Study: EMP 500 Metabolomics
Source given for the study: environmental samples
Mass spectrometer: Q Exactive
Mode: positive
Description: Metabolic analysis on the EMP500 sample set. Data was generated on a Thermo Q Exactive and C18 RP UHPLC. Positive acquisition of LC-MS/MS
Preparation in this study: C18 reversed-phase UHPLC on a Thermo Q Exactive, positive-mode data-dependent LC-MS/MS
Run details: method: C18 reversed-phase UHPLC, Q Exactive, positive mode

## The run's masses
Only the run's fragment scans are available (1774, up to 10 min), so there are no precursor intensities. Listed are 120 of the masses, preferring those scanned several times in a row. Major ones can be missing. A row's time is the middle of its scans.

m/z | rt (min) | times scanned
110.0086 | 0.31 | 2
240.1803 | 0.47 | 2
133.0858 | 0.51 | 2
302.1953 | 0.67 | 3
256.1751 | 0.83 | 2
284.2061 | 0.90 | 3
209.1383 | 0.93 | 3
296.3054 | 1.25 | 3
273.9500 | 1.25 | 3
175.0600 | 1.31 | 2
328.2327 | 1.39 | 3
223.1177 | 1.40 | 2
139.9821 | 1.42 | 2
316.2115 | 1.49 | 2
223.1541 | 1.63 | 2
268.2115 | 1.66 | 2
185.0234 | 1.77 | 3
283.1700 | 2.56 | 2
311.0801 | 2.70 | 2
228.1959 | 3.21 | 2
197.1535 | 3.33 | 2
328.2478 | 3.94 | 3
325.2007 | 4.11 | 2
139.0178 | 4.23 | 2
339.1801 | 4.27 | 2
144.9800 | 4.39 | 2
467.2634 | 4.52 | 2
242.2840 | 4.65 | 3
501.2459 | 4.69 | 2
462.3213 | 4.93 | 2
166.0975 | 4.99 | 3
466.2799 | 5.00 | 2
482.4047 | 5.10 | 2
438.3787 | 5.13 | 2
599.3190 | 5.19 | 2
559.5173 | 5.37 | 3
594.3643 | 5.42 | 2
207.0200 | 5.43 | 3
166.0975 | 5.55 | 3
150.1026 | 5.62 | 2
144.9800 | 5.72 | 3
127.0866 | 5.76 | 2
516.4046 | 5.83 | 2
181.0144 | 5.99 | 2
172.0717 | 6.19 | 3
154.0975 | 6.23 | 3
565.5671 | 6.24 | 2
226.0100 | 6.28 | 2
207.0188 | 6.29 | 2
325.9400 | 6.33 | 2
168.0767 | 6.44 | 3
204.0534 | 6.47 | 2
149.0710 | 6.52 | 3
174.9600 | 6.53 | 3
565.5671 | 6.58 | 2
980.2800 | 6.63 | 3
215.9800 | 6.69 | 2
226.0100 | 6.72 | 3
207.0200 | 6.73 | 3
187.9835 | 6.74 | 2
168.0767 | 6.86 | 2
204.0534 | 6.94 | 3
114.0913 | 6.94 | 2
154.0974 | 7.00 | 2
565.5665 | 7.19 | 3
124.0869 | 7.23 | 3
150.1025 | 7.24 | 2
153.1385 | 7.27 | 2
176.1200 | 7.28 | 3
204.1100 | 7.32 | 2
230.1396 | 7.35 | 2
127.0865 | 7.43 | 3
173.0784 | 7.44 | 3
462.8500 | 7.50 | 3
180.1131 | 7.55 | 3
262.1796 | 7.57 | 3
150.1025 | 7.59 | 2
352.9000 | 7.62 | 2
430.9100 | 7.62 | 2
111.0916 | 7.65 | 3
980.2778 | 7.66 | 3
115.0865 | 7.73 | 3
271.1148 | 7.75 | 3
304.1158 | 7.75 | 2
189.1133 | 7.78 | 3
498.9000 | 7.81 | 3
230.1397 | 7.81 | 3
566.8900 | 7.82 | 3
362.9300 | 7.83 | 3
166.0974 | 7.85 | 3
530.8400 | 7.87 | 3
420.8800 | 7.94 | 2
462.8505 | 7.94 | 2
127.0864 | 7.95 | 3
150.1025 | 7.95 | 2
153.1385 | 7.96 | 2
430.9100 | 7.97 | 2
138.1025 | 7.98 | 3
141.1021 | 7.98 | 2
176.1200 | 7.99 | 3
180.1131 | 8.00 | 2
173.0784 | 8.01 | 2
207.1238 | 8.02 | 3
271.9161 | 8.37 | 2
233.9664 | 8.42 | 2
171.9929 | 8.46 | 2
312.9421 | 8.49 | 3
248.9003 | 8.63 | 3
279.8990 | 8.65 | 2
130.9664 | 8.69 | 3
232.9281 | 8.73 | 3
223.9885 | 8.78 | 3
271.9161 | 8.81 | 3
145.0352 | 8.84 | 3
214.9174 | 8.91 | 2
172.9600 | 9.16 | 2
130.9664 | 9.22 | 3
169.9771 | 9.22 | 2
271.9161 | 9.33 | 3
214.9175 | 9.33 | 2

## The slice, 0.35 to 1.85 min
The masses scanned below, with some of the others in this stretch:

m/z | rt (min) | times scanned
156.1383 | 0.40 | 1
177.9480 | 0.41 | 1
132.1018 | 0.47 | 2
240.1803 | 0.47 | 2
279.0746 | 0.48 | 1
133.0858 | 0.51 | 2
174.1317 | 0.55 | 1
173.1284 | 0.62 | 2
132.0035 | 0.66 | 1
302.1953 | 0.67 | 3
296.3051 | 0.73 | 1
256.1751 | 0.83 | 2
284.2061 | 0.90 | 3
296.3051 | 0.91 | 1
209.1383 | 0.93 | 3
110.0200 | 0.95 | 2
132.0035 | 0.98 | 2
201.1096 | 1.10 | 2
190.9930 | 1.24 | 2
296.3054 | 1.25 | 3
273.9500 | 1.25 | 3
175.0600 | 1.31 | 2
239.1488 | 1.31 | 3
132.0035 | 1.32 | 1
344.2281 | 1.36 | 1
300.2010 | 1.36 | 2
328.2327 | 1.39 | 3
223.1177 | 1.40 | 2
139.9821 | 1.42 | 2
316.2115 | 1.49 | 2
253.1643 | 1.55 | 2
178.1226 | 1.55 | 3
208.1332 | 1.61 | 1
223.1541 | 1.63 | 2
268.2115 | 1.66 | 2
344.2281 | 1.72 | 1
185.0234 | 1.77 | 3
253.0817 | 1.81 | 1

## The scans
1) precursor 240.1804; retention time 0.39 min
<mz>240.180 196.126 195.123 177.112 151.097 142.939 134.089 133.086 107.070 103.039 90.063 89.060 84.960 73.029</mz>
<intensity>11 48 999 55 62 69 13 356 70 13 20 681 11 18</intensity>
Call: [M+NH4]+ of C10H22O5, probably 3,6,9,12-Tetraoxatetradecan-1-ol, CCOCCOCCOCCOCCO. Confidence 0.73.
Peak formulas, by exact mass:
m/z 240.180 C10H26NO5+ precursor
m/z 195.123 C8H19O5+
m/z 177.112 C8H17O4+
m/z 151.097 C6H15O4+ from *OCCOCCOCCO
m/z 107.070 C4H11O3+ from *OCCOCCO
m/z 89.060 C4H9O2+
Ranked candidates for C10H22O5 [M+NH4]+:
0.73 3,6,9,12-Tetraoxatetradecan-1-ol, CCOCCOCCOCCOCCO
0.27 other

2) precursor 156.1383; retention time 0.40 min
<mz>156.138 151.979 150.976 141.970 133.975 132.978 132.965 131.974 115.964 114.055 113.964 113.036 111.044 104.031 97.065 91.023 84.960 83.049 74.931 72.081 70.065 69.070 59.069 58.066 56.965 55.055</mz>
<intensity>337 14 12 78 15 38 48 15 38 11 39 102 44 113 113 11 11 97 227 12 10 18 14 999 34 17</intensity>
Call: [M+H]+ of C9H17NO; best candidate, uncertain: Triacetonamine, CC1(C)CC(=O)CC(C)(C)N1. Confidence 0.64. Likely class: Piperidines.
Peak formulas, by exact mass:
m/z 156.138 C9H18NO+ precursor
m/z 97.065 C6H9O+
m/z 83.049 C5H7O+
m/z 58.066 C3H8N+
Ranked candidates for C9H17NO [M+H]+:
0.64 Triacetonamine, CC1(C)CC(=O)CC(C)(C)N1
0.03 2,2,6,6-tetramethylpiperidin-3-one, CC1(C)CCC(=O)C(C)(C)N1
0.33 other

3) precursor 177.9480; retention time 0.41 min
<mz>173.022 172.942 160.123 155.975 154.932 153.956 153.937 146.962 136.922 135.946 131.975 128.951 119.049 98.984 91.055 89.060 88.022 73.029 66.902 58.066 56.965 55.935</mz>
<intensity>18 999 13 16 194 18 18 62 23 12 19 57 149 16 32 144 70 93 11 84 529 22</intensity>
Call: Reads as inorganic or metal-containing ion. Confidence 0.80.

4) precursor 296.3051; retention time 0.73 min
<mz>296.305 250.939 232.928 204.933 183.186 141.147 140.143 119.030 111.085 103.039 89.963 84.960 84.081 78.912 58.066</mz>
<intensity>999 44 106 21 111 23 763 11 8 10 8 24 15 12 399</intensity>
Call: Tentative composition C18H38N3+. Confidence 0.68.
Peak formulas, by exact mass:
m/z 296.305 C18H38N3+ precursor
m/z 183.186 C11H23N2+
m/z 140.143 C9H18N+
m/z 58.066 C3H8N+

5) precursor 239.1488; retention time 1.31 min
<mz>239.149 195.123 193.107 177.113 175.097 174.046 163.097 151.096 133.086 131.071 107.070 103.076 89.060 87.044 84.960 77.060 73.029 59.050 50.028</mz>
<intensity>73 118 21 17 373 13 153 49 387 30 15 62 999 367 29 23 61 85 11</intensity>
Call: C10H23O6+; most likely C10H22O6 as [M+H]+. No structure assigned. Confidence 0.99.
Peak formulas, by exact mass:
m/z 239.149 C10H23O6+ precursor
m/z 195.123 C8H19O5+
m/z 175.097 C8H15O4+
m/z 163.097 C7H15O4+
m/z 151.096 C6H15O4+
m/z 133.086 C6H13O3+
m/z 103.076 C5H11O2+
m/z 89.060 C4H9O2+
m/z 87.044 C4H7O2+
m/z 73.029 C3H5O2+
m/z 59.050 C3H7O+
Ranked candidates for C10H22O6 [M+H]+:
0.50 2-[2-[2-(2,2-dimethoxyethoxy)ethoxy]ethoxy]ethanol, COC(COCCOCCOCCO)OC
0.24 pentaethylene glycol, OCCOCCOCCOCCOCCO
0.26 other

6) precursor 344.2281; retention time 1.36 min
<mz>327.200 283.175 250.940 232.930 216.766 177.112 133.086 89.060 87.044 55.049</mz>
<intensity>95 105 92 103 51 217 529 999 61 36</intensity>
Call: [M+NH4]+ of C14H30O8: heptaethylene glycol, OCCOCCOCCOCCOCCOCCOCCO. Confidence 0.94. Likely class: Organooxygen compounds.
Peak formulas, by exact mass:
m/z 327.200 C14H31O8+
m/z 283.175 C12H27O7+ from *OCCOCCOCCOCCOCCOCCO
m/z 177.112 C8H17O4+ from *CCOCCOCCOCCO
m/z 133.086 C6H13O3+ from *CCOCCOCCO
m/z 89.060 C4H9O2+ from *CCOCCO
m/z 87.044 C4H7O2+
Ranked candidates for C14H30O8 [M+NH4]+:
0.94 heptaethylene glycol, OCCOCCOCCOCCOCCOCCOCCO
0.06 other

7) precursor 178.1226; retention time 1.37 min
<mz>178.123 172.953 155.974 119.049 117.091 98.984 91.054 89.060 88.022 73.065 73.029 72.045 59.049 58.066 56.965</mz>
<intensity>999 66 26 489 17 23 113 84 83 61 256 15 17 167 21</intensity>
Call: Composition C11H16NO+; not identified further. Confidence 1.00.
Peak formulas, by exact mass:
m/z 178.123 C11H16NO+ precursor
m/z 119.049 C8H7O+
m/z 91.054 C7H7+
m/z 73.065 C4H9O+
m/z 58.066 C3H8N+
Ranked candidates for C11H16NO [M]+:
0.40 trimethyl(phenacyl)azanium, C[N+](C)(C)CC(=O)c1ccccc1
0.14 (2-formylphenyl)methyl-trimethylazanium, C[N+](C)(C)Cc1ccccc1C=O
0.10 (3-formylphenyl)methyl-trimethylazanium, C[N+](C)(C)Cc1cccc(C=O)c1
0.03 (4-formylphenyl)methyl-trimethylazanium, C[N+](C)(C)Cc1ccc(C=O)cc1
0.33 other

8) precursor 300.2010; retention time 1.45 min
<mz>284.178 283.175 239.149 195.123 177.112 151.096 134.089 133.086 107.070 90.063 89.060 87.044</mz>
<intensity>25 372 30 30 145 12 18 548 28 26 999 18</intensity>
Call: [M+NH4]+ of C12H26O7: Hexaethylene glycol, OCCOCCOCCOCCOCCOCCO. Confidence 0.95.
Peak formulas, by exact mass:
m/z 283.175 C12H27O7+
m/z 133.086 C6H13O3+ from *CCOCCOCCO
m/z 89.060 C4H9O2+ from *CCOCCO
Ranked candidates for C12H26O7 [M+NH4]+:
0.95 Hexaethylene glycol, OCCOCCOCCOCCOCCOCCO
0.05 other

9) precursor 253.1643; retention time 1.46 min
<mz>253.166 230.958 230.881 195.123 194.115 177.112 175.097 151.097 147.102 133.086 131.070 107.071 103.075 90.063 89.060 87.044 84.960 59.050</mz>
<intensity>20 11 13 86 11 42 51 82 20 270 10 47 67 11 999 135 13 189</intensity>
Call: Composition C11H25O6+; not identified further. Confidence 1.00. Likely class: Organooxygen compounds.
Peak formulas, by exact mass:
m/z 253.166 C11H25O6+ precursor
m/z 195.123 C8H19O5+
m/z 177.112 C8H17O4+
m/z 175.097 C8H15O4+
m/z 151.097 C6H15O4+
m/z 133.086 C6H13O3+
m/z 107.071 C4H11O3+
m/z 103.075 C5H11O2+
m/z 89.060 C4H9O2+
m/z 87.044 C4H7O2+
m/z 59.050 C3H7O+

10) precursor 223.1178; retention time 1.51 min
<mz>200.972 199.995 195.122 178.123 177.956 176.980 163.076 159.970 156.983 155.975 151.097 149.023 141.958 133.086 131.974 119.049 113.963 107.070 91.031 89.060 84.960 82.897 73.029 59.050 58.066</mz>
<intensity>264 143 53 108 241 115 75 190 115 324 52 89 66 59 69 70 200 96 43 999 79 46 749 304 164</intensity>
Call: C9H19O6+; most likely C9H18O6 as [M+H]+. No structure assigned. Confidence 0.91.
Peak formulas, by exact mass:
m/z 151.097 C6H15O4+
m/z 133.086 C6H13O3+
m/z 119.049 C8H7O+
m/z 107.070 C4H11O3+
m/z 89.060 C4H9O2+
m/z 73.029 C3H5O2+
m/z 59.050 C3H7O+
Ranked candidates for C9H18O6 [M+H]+:
0.61 2-[2-[2-(2-hydroxyethoxy)ethoxy]ethoxy]ethyl formate, O=COCCOCCOCCOCCO
0.39 other

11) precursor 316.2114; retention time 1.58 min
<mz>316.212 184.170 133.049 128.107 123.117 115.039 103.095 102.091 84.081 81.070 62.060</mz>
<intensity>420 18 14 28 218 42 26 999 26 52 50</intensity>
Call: C16H30NO5+; most likely C16H29NO5 as [M+H]+. No structure assigned. Confidence 0.92. Likely class: Fatty Acyls.
Peak formulas, by exact mass:
m/z 316.212 C16H30NO5+ precursor
m/z 123.117 C9H15+
m/z 115.039 C5H7O3+
m/z 102.091 C5H12NO+
m/z 81.070 C6H9+
m/z 62.060 C2H8NO+
Ranked candidates for C16H29NO5 [M+H]+:
0.11 COC(=O)CCC(=O)OCCN1C(C)(C)CC(O)CC1(C)C
0.03 CC1(C)CC(OC(=O)CCCC(=O)O)CC(C)(C)N1CCO (in silico)
0.03 COC(=O)CCC(=O)OC1CC(C)(C)N(CCO)C(C)(C)C1 (in silico)
0.83 other

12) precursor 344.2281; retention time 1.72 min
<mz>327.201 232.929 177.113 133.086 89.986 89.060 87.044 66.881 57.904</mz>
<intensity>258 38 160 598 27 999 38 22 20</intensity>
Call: [M+NH4]+ of C14H30O8: heptaethylene glycol, OCCOCCOCCOCCOCCOCCOCCO. Confidence 0.96.
Peak formulas, by exact mass:
m/z 327.201 C14H31O8+
m/z 177.113 C8H17O4+ from *CCOCCOCCOCCO
m/z 133.086 C6H13O3+ from *CCOCCOCCO
m/z 89.060 C4H9O2+ from *CCOCCO
Ranked candidates for C14H30O8 [M+NH4]+:
0.96 heptaethylene glycol, OCCOCCOCCOCCOCCOCCOCCO
0.04 other

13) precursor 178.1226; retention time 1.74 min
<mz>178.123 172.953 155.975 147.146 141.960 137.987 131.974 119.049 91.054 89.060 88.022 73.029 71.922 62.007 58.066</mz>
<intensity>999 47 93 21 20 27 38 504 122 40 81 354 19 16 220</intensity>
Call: Composition C11H16NO+; not identified further. Confidence 1.00.
Peak formulas, by exact mass:
m/z 178.123 C11H16NO+ precursor
m/z 119.049 C8H7O+
m/z 91.054 C7H7+
m/z 58.066 C3H8N+
Ranked candidates for C11H16NO [M]+:
0.40 trimethyl(phenacyl)azanium, C[N+](C)(C)CC(=O)c1ccccc1
0.14 (2-formylphenyl)methyl-trimethylazanium, C[N+](C)(C)Cc1ccccc1C=O
0.10 (3-formylphenyl)methyl-trimethylazanium, C[N+](C)(C)Cc1cccc(C=O)c1
0.03 (4-formylphenyl)methyl-trimethylazanium, C[N+](C)(C)Cc1ccc(C=O)cc1
0.33 other

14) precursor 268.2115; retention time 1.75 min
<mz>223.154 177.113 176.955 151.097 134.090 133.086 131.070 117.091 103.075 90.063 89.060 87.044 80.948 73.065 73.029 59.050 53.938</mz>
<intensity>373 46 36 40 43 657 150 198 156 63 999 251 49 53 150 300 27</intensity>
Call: C12H30NO5+; most likely C12H26O5 as [M+NH4]+. No structure assigned. Confidence 0.95. Likely class: Organooxygen compounds.
Peak formulas, by exact mass:
m/z 223.154 C10H23O5+
m/z 151.097 C6H15O4+
m/z 133.086 C6H13O3+
m/z 131.070 C6H11O3+
m/z 117.091 C6H13O2+
m/z 103.075 C5H11O2+
m/z 89.060 C4H9O2+
m/z 87.044 C4H7O2+
m/z 73.065 C4H9O+
m/z 73.029 C3H5O2+
m/z 59.050 C3H7O+
Ranked candidates for C12H26O5 [M+NH4]+:
0.38 3,6,9,12,15-Pentaoxaheptadecane, CCOCCOCCOCCOCCOCC
0.62 other

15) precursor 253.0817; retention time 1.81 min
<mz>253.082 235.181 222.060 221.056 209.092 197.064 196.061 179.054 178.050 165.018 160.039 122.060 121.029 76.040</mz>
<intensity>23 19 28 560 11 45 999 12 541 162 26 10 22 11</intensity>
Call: C11H13N2O5+; most likely C11H12N2O5 as [M+H]+. No structure assigned. Confidence 0.93.
Peak formulas, by exact mass:
m/z 253.082 C11H13N2O5+ precursor
m/z 221.056 C10H9N2O4+
m/z 196.061 C9H10NO4+
m/z 178.050 C9H8NO3+
m/z 165.018 C8H5O4+

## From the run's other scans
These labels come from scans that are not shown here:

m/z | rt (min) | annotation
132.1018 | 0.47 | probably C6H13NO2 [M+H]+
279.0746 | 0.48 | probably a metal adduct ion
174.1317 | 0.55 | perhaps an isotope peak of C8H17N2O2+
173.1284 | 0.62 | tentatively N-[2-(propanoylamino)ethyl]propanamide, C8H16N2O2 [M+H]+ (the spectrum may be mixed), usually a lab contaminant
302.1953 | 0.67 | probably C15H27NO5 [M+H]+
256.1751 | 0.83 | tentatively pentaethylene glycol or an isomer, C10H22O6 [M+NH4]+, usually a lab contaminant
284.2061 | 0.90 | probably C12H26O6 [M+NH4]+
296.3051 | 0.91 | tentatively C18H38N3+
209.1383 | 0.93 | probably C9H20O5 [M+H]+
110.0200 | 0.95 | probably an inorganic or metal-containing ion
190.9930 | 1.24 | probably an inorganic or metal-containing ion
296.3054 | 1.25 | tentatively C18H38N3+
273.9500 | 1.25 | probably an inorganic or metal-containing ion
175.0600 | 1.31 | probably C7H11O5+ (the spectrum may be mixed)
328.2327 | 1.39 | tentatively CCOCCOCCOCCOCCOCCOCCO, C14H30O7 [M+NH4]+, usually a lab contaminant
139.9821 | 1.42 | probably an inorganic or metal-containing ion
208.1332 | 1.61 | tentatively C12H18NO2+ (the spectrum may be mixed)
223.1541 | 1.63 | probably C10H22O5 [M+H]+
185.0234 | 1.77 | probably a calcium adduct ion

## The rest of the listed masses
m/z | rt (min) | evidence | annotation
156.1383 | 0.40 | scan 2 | tentatively Triacetonamine, C9H17NO [M+H]+, usually a lab contaminant
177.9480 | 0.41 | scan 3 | probably an inorganic or metal-containing ion
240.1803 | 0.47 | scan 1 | likely 3,6,9,12-Tetraoxatetradecan-1-ol, C10H22O5 [M+NH4]+, usually a lab contaminant
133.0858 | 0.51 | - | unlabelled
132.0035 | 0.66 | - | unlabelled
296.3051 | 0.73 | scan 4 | tentatively C18H38N3+
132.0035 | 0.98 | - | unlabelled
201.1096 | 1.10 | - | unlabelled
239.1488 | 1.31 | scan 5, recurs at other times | probably C10H22O6 [M+H]+ (perhaps background, or a peak's tail)
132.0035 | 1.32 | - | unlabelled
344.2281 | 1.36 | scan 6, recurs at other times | heptaethylene glycol, C14H30O8 [M+NH4]+, usually a lab contaminant (perhaps background, or a peak's tail)
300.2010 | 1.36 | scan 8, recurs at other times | Hexaethylene glycol, C12H26O7 [M+NH4]+, usually a lab contaminant (perhaps background, or a peak's tail)
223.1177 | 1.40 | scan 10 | probably C9H18O6 [M+H]+
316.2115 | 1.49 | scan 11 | probably C16H29NO5 [M+H]+
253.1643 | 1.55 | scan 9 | C11H25O6+
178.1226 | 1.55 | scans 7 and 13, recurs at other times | C11H16NO+ (perhaps background, or a peak's tail)
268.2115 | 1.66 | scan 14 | probably C12H26O5 [M+NH4]+
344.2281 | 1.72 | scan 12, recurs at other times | heptaethylene glycol, C14H30O8 [M+NH4]+, usually a lab contaminant (perhaps background, or a peak's tail)
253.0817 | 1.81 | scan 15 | probably C11H12N2O5 [M+H]+